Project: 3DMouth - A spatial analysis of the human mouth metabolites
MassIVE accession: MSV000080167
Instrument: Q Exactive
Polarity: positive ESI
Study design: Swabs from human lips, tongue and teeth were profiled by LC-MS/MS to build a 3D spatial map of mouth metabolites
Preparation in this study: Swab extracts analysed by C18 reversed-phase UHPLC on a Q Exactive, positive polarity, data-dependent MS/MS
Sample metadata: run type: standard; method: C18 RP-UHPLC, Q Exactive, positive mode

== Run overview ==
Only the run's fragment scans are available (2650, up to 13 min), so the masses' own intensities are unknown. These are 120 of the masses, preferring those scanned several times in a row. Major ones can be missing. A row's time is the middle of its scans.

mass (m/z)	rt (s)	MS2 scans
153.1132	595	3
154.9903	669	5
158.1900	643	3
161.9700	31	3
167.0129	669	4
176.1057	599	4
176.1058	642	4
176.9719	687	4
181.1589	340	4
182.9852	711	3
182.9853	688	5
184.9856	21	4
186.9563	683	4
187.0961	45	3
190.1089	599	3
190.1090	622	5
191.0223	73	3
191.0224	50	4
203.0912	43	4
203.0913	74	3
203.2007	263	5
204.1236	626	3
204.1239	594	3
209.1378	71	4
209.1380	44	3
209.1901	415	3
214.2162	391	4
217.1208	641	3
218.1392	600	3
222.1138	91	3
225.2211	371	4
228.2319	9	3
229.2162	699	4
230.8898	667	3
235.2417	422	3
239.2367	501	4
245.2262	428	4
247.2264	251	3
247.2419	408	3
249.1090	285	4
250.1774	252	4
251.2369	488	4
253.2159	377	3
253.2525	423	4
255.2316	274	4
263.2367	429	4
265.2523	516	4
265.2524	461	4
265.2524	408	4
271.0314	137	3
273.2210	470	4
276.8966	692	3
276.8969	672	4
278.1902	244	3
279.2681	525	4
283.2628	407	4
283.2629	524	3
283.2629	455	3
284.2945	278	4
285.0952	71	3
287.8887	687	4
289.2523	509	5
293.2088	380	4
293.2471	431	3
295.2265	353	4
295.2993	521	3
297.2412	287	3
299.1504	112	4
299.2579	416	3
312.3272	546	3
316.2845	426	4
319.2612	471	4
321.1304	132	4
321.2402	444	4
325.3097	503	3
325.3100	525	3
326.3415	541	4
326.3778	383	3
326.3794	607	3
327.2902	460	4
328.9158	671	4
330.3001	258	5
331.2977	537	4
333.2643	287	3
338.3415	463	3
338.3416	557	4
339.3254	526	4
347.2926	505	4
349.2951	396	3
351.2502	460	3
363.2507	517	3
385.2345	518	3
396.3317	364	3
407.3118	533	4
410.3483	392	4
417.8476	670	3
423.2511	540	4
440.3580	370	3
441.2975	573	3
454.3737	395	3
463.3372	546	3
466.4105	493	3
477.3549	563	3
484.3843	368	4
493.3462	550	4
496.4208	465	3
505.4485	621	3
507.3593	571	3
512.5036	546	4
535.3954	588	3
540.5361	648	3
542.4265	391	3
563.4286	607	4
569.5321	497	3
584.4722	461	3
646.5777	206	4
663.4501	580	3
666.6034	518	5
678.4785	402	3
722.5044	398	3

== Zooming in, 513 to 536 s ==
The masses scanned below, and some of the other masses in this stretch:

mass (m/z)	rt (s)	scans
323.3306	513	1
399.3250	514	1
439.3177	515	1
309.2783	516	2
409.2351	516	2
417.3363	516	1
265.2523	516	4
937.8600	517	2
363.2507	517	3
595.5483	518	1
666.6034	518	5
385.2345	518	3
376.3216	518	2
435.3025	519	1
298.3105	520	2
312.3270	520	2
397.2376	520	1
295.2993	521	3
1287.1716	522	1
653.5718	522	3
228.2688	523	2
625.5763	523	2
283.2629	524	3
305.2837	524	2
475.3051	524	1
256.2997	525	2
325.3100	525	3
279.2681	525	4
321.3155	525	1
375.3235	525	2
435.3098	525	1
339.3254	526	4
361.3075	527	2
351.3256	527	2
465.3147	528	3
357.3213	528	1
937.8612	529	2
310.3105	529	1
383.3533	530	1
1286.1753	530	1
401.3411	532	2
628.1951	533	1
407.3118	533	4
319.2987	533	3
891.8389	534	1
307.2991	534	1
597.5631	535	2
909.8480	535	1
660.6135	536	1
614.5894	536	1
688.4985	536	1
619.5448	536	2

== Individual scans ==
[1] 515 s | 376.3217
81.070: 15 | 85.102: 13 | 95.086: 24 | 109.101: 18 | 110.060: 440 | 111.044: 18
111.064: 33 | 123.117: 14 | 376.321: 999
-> Likely formula C24H41NO2 ([M+H]+, ion C24H42NO2+). Estimated probability 0.94.
Peak formulas, by exact mass: 95.086 = C7H11+; 109.101 = C8H13+; 110.060 = C6H8NO+; 376.321 = precursor
Possible structures for C24H41NO2 [M+H]+ (probability): N-(4-Hydroxyphenyl)stearamide, CCCCCCCCCCCCCCCCCC(=O)Nc1ccc(O)cc1 (0.16); N-(2-hydroxyphenyl)octadecanamide, CCCCCCCCCCCCCCCCCC(=O)Nc1ccccc1O (0.09); something else (0.75)

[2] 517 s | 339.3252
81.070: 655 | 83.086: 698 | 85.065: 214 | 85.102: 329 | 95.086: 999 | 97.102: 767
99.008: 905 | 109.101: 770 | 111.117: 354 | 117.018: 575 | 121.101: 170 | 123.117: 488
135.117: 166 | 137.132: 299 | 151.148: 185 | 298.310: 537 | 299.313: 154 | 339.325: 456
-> Composition C22H43O2+; not identified further. Estimated probability 0.99.
Peak formulas, by exact mass: 81.070 = C6H9+; 83.086 = C6H11+; 85.065 = C5H9O+; 85.102 = C6H13+; 95.086 = C7H11+; 97.102 = C7H13+; 109.101 = C8H13+; 111.117 = C8H15+; 121.101 = C9H13+; 135.117 = C10H15+; 137.132 = C10H17+; 151.148 = C11H19+; 339.325 = precursor

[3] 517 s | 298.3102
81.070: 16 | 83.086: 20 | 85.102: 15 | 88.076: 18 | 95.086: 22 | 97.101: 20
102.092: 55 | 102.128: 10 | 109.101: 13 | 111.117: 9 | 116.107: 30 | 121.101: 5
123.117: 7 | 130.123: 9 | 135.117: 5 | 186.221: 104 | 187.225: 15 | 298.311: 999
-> Composition C19H40NO+; not identified further. Estimated probability 1.00.
Peak formulas, by exact mass: 81.070 = C6H9+; 83.086 = C6H11+; 85.102 = C6H13+; 88.076 = C4H10NO+; 95.086 = C7H11+; 97.101 = C7H13+; 102.092 = C5H12NO+; 102.128 = C6H16N+; 109.101 = C8H13+; 111.117 = C8H15+; 116.107 = C6H14NO+; 121.101 = C9H13+; 130.123 = C7H16NO+; 135.117 = C10H15+; 186.221 = C12H28N+; 298.311 = precursor

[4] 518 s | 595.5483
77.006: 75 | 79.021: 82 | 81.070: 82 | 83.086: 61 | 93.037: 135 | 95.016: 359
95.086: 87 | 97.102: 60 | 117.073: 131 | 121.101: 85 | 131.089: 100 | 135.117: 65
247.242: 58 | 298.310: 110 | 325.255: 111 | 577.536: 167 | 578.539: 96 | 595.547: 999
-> Small ions: 135.117 C10H15+, 121.101 C9H13+, 97.102 C7H13+, 95.086 C7H11+, 83.086 C6H11+, 81.070 C6H9+.

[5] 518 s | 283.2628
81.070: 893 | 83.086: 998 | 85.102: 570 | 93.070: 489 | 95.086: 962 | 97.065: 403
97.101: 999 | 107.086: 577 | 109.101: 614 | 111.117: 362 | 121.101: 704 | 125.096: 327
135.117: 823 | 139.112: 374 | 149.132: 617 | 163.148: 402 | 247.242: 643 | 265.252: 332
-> [M+H]+ of C18H34O2. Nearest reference: FA 18:1; the fit is partial.
Peak formulas, by exact mass: 81.070 = C6H9+; 83.086 = C6H11+; 85.102 = C6H13+; 93.070 = C7H9+; 95.086 = C7H11+; 97.065 = C6H9O+; 97.101 = C7H13+; 107.086 = C8H11+; 109.101 = C8H13+; 111.117 = C8H15+; 121.101 = C9H13+; 125.096 = C8H13O+; 135.117 = C10H15+; 139.112 = C9H15O+; 149.132 = C11H17+; 247.242 = C18H31+ (2 H2O lost); 265.252 = C18H33O+ (H2O lost)

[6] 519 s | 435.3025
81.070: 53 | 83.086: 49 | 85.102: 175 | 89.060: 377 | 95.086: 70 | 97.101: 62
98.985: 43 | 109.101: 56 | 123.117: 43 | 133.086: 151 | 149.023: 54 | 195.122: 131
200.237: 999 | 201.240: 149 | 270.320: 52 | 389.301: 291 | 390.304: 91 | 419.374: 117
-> Small ions: 133.086 C6H13O3+, 109.101 C8H13+, 97.101 C7H13+, 95.086 C7H11+, 89.060 C4H9O2+, 85.102 C6H13+, 81.070 C6H9+.

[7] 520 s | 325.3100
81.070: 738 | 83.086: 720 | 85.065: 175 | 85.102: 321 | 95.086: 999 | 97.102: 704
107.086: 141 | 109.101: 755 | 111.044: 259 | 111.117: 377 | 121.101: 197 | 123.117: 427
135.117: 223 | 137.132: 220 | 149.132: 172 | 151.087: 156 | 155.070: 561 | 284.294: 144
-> Likely formula C21H40O2 ([M+H]+, ion C21H41O2+). Estimated probability 0.73.
Peak formulas, by exact mass: 81.070 = C6H9+; 83.086 = C6H11+; 85.065 = C5H9O+; 85.102 = C6H13+; 95.086 = C7H11+; 97.102 = C7H13+; 107.086 = C8H11+; 109.101 = C8H13+; 111.117 = C8H15+; 121.101 = C9H13+; 135.117 = C10H15+; 137.132 = C10H17+; 149.132 = C11H17+

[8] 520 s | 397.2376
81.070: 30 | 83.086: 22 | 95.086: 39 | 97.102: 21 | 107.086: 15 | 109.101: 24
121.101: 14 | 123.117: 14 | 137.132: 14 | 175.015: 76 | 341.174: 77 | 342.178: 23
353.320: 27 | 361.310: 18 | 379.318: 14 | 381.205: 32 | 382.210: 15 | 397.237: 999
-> Best ion formula, uncertain: C25H33O4+. Estimated probability 0.59.
Peak formulas, by exact mass: 81.070 = C6H9+; 83.086 = C6H11+; 95.086 = C7H11+; 97.102 = C7H13+; 107.086 = C8H11+; 109.101 = C8H13+; 121.101 = C9H13+; 137.132 = C10H17+; 341.174 = C21H25O4+ (C4H8 lost); 381.205 = C24H29O4+ (CH4 lost); 397.237 = precursor

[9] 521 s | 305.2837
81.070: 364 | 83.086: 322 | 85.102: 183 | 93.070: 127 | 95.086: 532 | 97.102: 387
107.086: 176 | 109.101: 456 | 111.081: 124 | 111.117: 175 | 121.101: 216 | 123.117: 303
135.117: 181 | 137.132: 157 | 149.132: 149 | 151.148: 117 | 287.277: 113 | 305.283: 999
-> Composition C21H37O+; not identified further. Estimated probability 0.99.
Peak formulas, by exact mass: 81.070 = C6H9+; 83.086 = C6H11+; 85.102 = C6H13+; 93.070 = C7H9+; 95.086 = C7H11+; 97.102 = C7H13+; 107.086 = C8H11+; 109.101 = C8H13+; 111.081 = C7H11O+; 111.117 = C8H15+; 121.101 = C9H13+; 135.117 = C10H15+; 137.132 = C10H17+; 149.132 = C11H17+; 151.148 = C11H19+; 305.283 = precursor

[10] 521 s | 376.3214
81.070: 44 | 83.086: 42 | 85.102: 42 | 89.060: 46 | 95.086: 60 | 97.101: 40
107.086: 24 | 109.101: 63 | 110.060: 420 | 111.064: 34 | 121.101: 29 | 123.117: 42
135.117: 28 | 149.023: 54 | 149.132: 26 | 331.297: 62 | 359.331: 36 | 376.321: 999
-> Likely formula C24H41NO2 ([M+H]+, ion C24H42NO2+). A better scan would help confirm this. Estimated probability 0.91.
Peak formulas, by exact mass: 81.070 = C6H9+; 83.086 = C6H11+; 85.102 = C6H13+; 95.086 = C7H11+; 97.101 = C7H13+; 107.086 = C8H11+; 109.101 = C8H13+; 110.060 = C6H8NO+; 121.101 = C9H13+; 135.117 = C10H15+; 149.132 = C11H17+; 376.321 = precursor
Possible structures for C24H41NO2 [M+H]+ (probability): N-(4-Hydroxyphenyl)stearamide, CCCCCCCCCCCCCCCCCC(=O)Nc1ccc(O)cc1 (0.19); (4-aminophenyl) octadecanoate, CCCCCCCCCCCCCCCCCC(=O)Oc1ccc(N)cc1 (0.10); N-(2-hydroxyphenyl)octadecanamide, CCCCCCCCCCCCCCCCCC(=O)Nc1ccccc1O (0.04); something else (0.67)

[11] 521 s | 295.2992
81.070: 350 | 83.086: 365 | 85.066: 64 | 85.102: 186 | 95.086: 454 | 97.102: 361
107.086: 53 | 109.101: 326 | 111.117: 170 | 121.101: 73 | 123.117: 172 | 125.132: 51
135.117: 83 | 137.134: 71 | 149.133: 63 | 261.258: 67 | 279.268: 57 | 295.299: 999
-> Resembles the [M+H]+ spectrum of Lactobacillic acid (CCCCCCC1CC1CCCCCCCCCC(=O)O, m/z 297.2788); the precursor differs by +CH2 -O. Ion C20H39O+, neutral C20H38O. The scaffold is a hypothesis.
Peak formulas, by exact mass: 81.070 = C6H9+; 83.086 = C6H11+; 85.102 = C6H13+; 95.086 = C7H11+; 97.102 = C7H13+; 107.086 = C8H11+; 109.101 = C8H13+; 111.117 = C8H15+; 121.101 = C9H13+; 125.132 = C9H17+; 135.117 = C10H15+; 149.133 = C11H17+; 261.258 = C19H33+; 279.268 = C19H35O+ (CH4 lost); 295.299 = precursor

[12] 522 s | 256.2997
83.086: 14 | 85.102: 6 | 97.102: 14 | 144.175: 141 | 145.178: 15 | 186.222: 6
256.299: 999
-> Composition C17H38N+; not identified further. Estimated probability 1.00.
Peak formulas, by exact mass: 83.086 = C6H11+; 85.102 = C6H13+; 97.102 = C7H13+; 144.175 = C9H22N+; 186.222 = C12H28N+ (C5H10 lost); 256.299 = precursor

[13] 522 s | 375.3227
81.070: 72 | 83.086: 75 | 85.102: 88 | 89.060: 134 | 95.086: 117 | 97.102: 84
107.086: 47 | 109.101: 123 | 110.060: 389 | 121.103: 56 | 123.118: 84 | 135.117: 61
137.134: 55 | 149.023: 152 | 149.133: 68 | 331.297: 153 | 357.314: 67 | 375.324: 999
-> Small ions: 149.133 C11H17+, 135.117 C10H15+, 110.060 C6H8NO+, 109.101 C8H13+, 107.086 C8H11+, 97.102 C7H13+, 95.086 C7H11+, 89.060 C4H9O2+, 85.102 C6H13+, 83.086 C6H11+, 81.070 C6H9+.

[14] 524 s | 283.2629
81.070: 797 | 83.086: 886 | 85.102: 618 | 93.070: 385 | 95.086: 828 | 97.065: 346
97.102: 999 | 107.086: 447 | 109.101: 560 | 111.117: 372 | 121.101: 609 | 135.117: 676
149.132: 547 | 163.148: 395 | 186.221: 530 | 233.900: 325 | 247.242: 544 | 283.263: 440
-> C18H34O2, [M+H]+: FA 18:1 or an isomer (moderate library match). Double-bond position and branching are not determined.
Peak formulas, by exact mass: 81.070 = C6H9+; 83.086 = C6H11+; 85.102 = C6H13+; 93.070 = C7H9+; 95.086 = C7H11+; 97.065 = C6H9O+; 97.102 = C7H13+; 107.086 = C8H11+; 109.101 = C8H13+; 111.117 = C8H15+; 121.101 = C9H13+; 135.117 = C10H15+; 149.132 = C11H17+; 247.242 = C18H31+ (2 H2O lost); 283.263 = precursor

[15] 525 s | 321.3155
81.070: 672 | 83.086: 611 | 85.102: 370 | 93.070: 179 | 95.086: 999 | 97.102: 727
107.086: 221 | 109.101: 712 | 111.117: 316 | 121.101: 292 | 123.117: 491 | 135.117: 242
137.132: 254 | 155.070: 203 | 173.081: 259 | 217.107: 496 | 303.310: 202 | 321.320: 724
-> Formula candidates: C22H41O+ 0.60. If C22H41O+: fragment formulas: 137.132 C10H17+, 135.117 C10H15+, 121.101 C9H13+, 111.117 C8H15+, 109.101 C8H13+, 107.086 C8H11+, 97.102 C7H13+, 95.086 C7H11+, 93.070 C7H9+, 85.102 C6H13+, 83.086 C6H11+, 81.070 C6H9+.

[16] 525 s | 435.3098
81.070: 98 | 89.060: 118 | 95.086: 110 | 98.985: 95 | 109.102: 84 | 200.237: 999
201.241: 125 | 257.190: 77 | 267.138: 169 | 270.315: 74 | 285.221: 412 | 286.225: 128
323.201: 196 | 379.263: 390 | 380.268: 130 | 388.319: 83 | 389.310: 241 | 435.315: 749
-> Small ions: 109.102 C8H13+, 95.086 C7H11+, 89.060 C4H9O2+, 81.070 C6H9+.

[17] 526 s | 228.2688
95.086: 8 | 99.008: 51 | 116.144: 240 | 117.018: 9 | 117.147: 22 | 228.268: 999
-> Composition C15H34N+; not identified further. Estimated probability 1.00. Class: Organonitrogen compounds.
Peak formulas, by exact mass: 116.144 = C7H18N+; 228.268 = precursor

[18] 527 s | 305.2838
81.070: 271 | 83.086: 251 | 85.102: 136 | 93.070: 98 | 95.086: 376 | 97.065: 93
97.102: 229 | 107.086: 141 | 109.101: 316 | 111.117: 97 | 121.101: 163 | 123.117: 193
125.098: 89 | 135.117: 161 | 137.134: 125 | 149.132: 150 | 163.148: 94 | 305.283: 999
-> Composition C21H37O+; not identified further. Estimated probability 0.99.
Peak formulas, by exact mass: 81.070 = C6H9+; 83.086 = C6H11+; 85.102 = C6H13+; 93.070 = C7H9+; 95.086 = C7H11+; 97.065 = C6H9O+; 97.102 = C7H13+; 107.086 = C8H11+; 109.101 = C8H13+; 111.117 = C8H15+; 121.101 = C9H13+; 135.117 = C10H15+; 149.132 = C11H17+; 163.148 = C12H19+; 305.283 = precursor

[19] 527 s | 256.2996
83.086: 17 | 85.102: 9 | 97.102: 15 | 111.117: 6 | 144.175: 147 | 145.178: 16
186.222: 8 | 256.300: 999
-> Composition C17H38N+; not identified further. Estimated probability 1.00.
Peak formulas, by exact mass: 83.086 = C6H11+; 85.102 = C6H13+; 97.102 = C7H13+; 111.117 = C8H15+; 144.175 = C9H22N+; 186.222 = C12H28N+ (C5H10 lost); 256.300 = precursor

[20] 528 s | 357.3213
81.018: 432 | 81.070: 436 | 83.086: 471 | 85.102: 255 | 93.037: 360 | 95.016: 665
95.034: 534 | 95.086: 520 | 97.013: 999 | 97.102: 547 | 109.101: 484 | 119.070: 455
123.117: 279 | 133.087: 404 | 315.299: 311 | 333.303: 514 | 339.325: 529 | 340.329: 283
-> Small ions: 119.070 C5H11O3+, 109.101 C8H13+, 97.102 C7H13+, 95.086 C7H11+, 85.102 C6H13+, 83.086 C6H11+, 81.070 C6H9+.

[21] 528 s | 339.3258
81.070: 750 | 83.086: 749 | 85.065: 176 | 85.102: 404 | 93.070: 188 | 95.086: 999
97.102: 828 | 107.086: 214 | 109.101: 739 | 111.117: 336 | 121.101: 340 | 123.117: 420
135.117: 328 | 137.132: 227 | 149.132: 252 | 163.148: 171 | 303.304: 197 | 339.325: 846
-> Composition C22H43O2+; not identified further. Estimated probability 0.98.
Peak formulas, by exact mass: 81.070 = C6H9+; 83.086 = C6H11+; 85.065 = C5H9O+; 85.102 = C6H13+; 93.070 = C7H9+; 95.086 = C7H11+; 97.102 = C7H13+; 107.086 = C8H11+; 109.101 = C8H13+; 111.117 = C8H15+; 121.101 = C9H13+; 135.117 = C10H15+; 137.132 = C10H17+; 149.132 = C11H17+; 163.148 = C12H19+; 339.325 = precursor

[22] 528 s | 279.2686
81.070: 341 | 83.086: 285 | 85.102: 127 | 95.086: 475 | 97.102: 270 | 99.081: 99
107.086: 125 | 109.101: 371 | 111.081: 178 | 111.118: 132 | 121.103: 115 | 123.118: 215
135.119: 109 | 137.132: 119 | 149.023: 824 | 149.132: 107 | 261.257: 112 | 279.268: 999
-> Composition C19H35O+; not identified further. Estimated probability 1.00.
Peak formulas, by exact mass: 81.070 = C6H9+; 83.086 = C6H11+; 85.102 = C6H13+; 95.086 = C7H11+; 97.102 = C7H13+; 99.081 = C6H11O+; 107.086 = C8H11+; 109.101 = C8H13+; 111.081 = C7H11O+; 137.132 = C10H17+; 149.132 = C11H17+; 261.257 = C19H33+ (H2O lost); 279.268 = precursor

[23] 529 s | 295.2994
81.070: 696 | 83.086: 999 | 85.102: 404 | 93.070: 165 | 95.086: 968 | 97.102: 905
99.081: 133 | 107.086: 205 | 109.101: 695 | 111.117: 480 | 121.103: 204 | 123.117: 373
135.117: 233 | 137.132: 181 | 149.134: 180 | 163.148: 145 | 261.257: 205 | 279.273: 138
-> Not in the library, but it fragments like Lactobacillic acid (CCCCCCC1CC1CCCCCCCCCC(=O)O) offset by -1.9793 = +CH2 -O. So [M+H]+ of C20H38O. Treat the relationship as a lead only.
Peak formulas, by exact mass: 81.070 = C6H9+; 83.086 = C6H11+; 85.102 = C6H13+; 93.070 = C7H9+; 95.086 = C7H11+; 97.102 = C7H13+; 107.086 = C8H11+; 109.101 = C8H13+; 111.117 = C8H15+; 135.117 = C10H15+; 137.132 = C10H17+; 261.257 = C19H33+

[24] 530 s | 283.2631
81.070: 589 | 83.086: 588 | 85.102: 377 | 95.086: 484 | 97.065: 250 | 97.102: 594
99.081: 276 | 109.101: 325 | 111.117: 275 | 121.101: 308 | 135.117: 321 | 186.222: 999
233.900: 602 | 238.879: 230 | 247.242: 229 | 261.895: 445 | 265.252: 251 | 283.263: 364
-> Composition C18H35O2+; not identified further. A better scan would help confirm this. Estimated probability 0.98.
Peak formulas, by exact mass: 81.070 = C6H9+; 83.086 = C6H11+; 85.102 = C6H13+; 95.086 = C7H11+; 97.065 = C6H9O+; 97.102 = C7H13+; 99.081 = C6H11O+; 109.101 = C8H13+; 111.117 = C8H15+; 121.101 = C9H13+; 135.117 = C10H15+; 247.242 = C18H31+ (2 H2O lost); 265.252 = C18H33O+ (H2O lost); 283.263 = precursor

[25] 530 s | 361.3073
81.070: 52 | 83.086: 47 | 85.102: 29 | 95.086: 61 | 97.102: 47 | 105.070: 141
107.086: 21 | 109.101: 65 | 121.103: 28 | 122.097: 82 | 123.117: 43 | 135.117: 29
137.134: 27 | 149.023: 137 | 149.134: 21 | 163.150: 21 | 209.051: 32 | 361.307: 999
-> Composition C22H42NaO2+; not identified further. This ion alone may not settle the call.

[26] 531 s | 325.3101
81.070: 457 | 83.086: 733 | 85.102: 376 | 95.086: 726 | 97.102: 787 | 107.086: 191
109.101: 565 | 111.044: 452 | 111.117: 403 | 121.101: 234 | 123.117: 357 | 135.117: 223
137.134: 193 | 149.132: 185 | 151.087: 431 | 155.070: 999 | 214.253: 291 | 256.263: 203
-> Likely formula C21H40O2 ([M+H]+, ion C21H41O2+). Estimated probability 0.72.
Peak formulas, by exact mass: 81.070 = C6H9+; 83.086 = C6H11+; 85.102 = C6H13+; 95.086 = C7H11+; 97.102 = C7H13+; 107.086 = C8H11+; 109.101 = C8H13+; 111.117 = C8H15+; 121.101 = C9H13+; 135.117 = C10H15+; 149.132 = C11H17+

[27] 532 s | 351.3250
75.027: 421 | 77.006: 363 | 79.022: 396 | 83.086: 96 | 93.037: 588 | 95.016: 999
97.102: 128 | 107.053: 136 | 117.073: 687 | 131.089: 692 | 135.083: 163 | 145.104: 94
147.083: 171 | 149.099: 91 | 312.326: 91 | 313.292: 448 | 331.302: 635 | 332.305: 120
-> Small ions: 97.102 C7H13+, 83.086 C6H11+.

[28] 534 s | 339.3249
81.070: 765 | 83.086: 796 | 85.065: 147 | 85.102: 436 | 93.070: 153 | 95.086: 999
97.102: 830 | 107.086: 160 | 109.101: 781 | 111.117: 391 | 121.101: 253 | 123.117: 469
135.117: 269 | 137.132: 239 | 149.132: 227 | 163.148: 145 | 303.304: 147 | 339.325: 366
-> Composition C22H43O2+; not identified further. Estimated probability 0.98.
Peak formulas, by exact mass: 81.070 = C6H9+; 83.086 = C6H11+; 85.065 = C5H9O+; 85.102 = C6H13+; 93.070 = C7H9+; 95.086 = C7H11+; 97.102 = C7H13+; 107.086 = C8H11+; 109.101 = C8H13+; 111.117 = C8H15+; 121.101 = C9H13+; 135.117 = C10H15+; 137.132 = C10H17+; 149.132 = C11H17+; 163.148 = C12H19+; 339.325 = precursor

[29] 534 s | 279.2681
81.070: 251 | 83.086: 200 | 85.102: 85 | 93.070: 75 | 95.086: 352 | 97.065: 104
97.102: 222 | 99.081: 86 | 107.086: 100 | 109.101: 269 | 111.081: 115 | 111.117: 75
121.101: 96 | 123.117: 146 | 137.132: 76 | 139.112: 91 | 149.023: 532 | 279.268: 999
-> Composition C19H35O+; not identified further. Estimated probability 1.00.
Peak formulas, by exact mass: 81.070 = C6H9+; 83.086 = C6H11+; 85.102 = C6H13+; 93.070 = C7H9+; 95.086 = C7H11+; 97.065 = C6H9O+; 97.102 = C7H13+; 99.081 = C6H11O+; 107.086 = C8H11+; 109.101 = C8H13+; 111.081 = C7H11O+; 111.117 = C8H15+; 121.101 = C9H13+; 137.132 = C10H17+; 139.112 = C9H15O+; 279.268 = precursor

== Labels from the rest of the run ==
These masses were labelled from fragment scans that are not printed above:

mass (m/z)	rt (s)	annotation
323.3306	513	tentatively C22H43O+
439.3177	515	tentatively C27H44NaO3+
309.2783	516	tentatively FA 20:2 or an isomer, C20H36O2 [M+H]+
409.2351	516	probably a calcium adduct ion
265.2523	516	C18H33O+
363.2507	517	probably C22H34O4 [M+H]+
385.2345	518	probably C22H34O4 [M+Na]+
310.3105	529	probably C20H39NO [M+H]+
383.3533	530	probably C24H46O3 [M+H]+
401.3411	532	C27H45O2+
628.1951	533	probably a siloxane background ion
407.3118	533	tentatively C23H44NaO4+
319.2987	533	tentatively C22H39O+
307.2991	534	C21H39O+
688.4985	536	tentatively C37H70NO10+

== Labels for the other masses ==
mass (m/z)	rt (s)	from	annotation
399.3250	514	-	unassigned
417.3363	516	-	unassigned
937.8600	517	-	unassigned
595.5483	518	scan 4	unassigned
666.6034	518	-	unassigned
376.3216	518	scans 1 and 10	probably C24H41NO2 [M+H]+
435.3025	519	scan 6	unassigned
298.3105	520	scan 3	C19H40NO+
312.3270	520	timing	probably [M+NH4]+ of the molecule that gives 295.2993 (C20H38O)
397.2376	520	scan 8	tentatively C25H33O4+
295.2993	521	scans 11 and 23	probably C20H38O [M+H]+
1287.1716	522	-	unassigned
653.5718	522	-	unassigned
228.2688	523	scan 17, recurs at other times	C15H34N+ (perhaps background, or a peak's tail)
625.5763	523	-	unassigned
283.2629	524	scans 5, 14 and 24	tentatively FA 18:1 or an isomer, C18H34O2 [M+H]+
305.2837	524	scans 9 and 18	C21H37O+
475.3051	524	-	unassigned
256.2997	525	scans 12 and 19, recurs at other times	C17H38N+ (perhaps background, or a peak's tail)
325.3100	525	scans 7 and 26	probably C21H40O2 [M+H]+
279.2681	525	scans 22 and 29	C19H35O+
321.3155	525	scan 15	unassigned
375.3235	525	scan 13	unassigned
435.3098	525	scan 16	unassigned
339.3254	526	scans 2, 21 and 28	C22H43O2+
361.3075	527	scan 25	probably C22H42NaO2+
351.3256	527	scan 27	unassigned
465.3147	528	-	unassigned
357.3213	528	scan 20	unassigned
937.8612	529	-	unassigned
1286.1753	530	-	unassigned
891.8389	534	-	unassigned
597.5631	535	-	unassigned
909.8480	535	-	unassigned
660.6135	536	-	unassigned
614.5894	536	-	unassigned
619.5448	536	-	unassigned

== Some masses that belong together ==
- At 521 s, 2 masses probably come from one molecule, C20H38O: 295.2993 [M+H]+ and 312.3270 [M+NH4]+.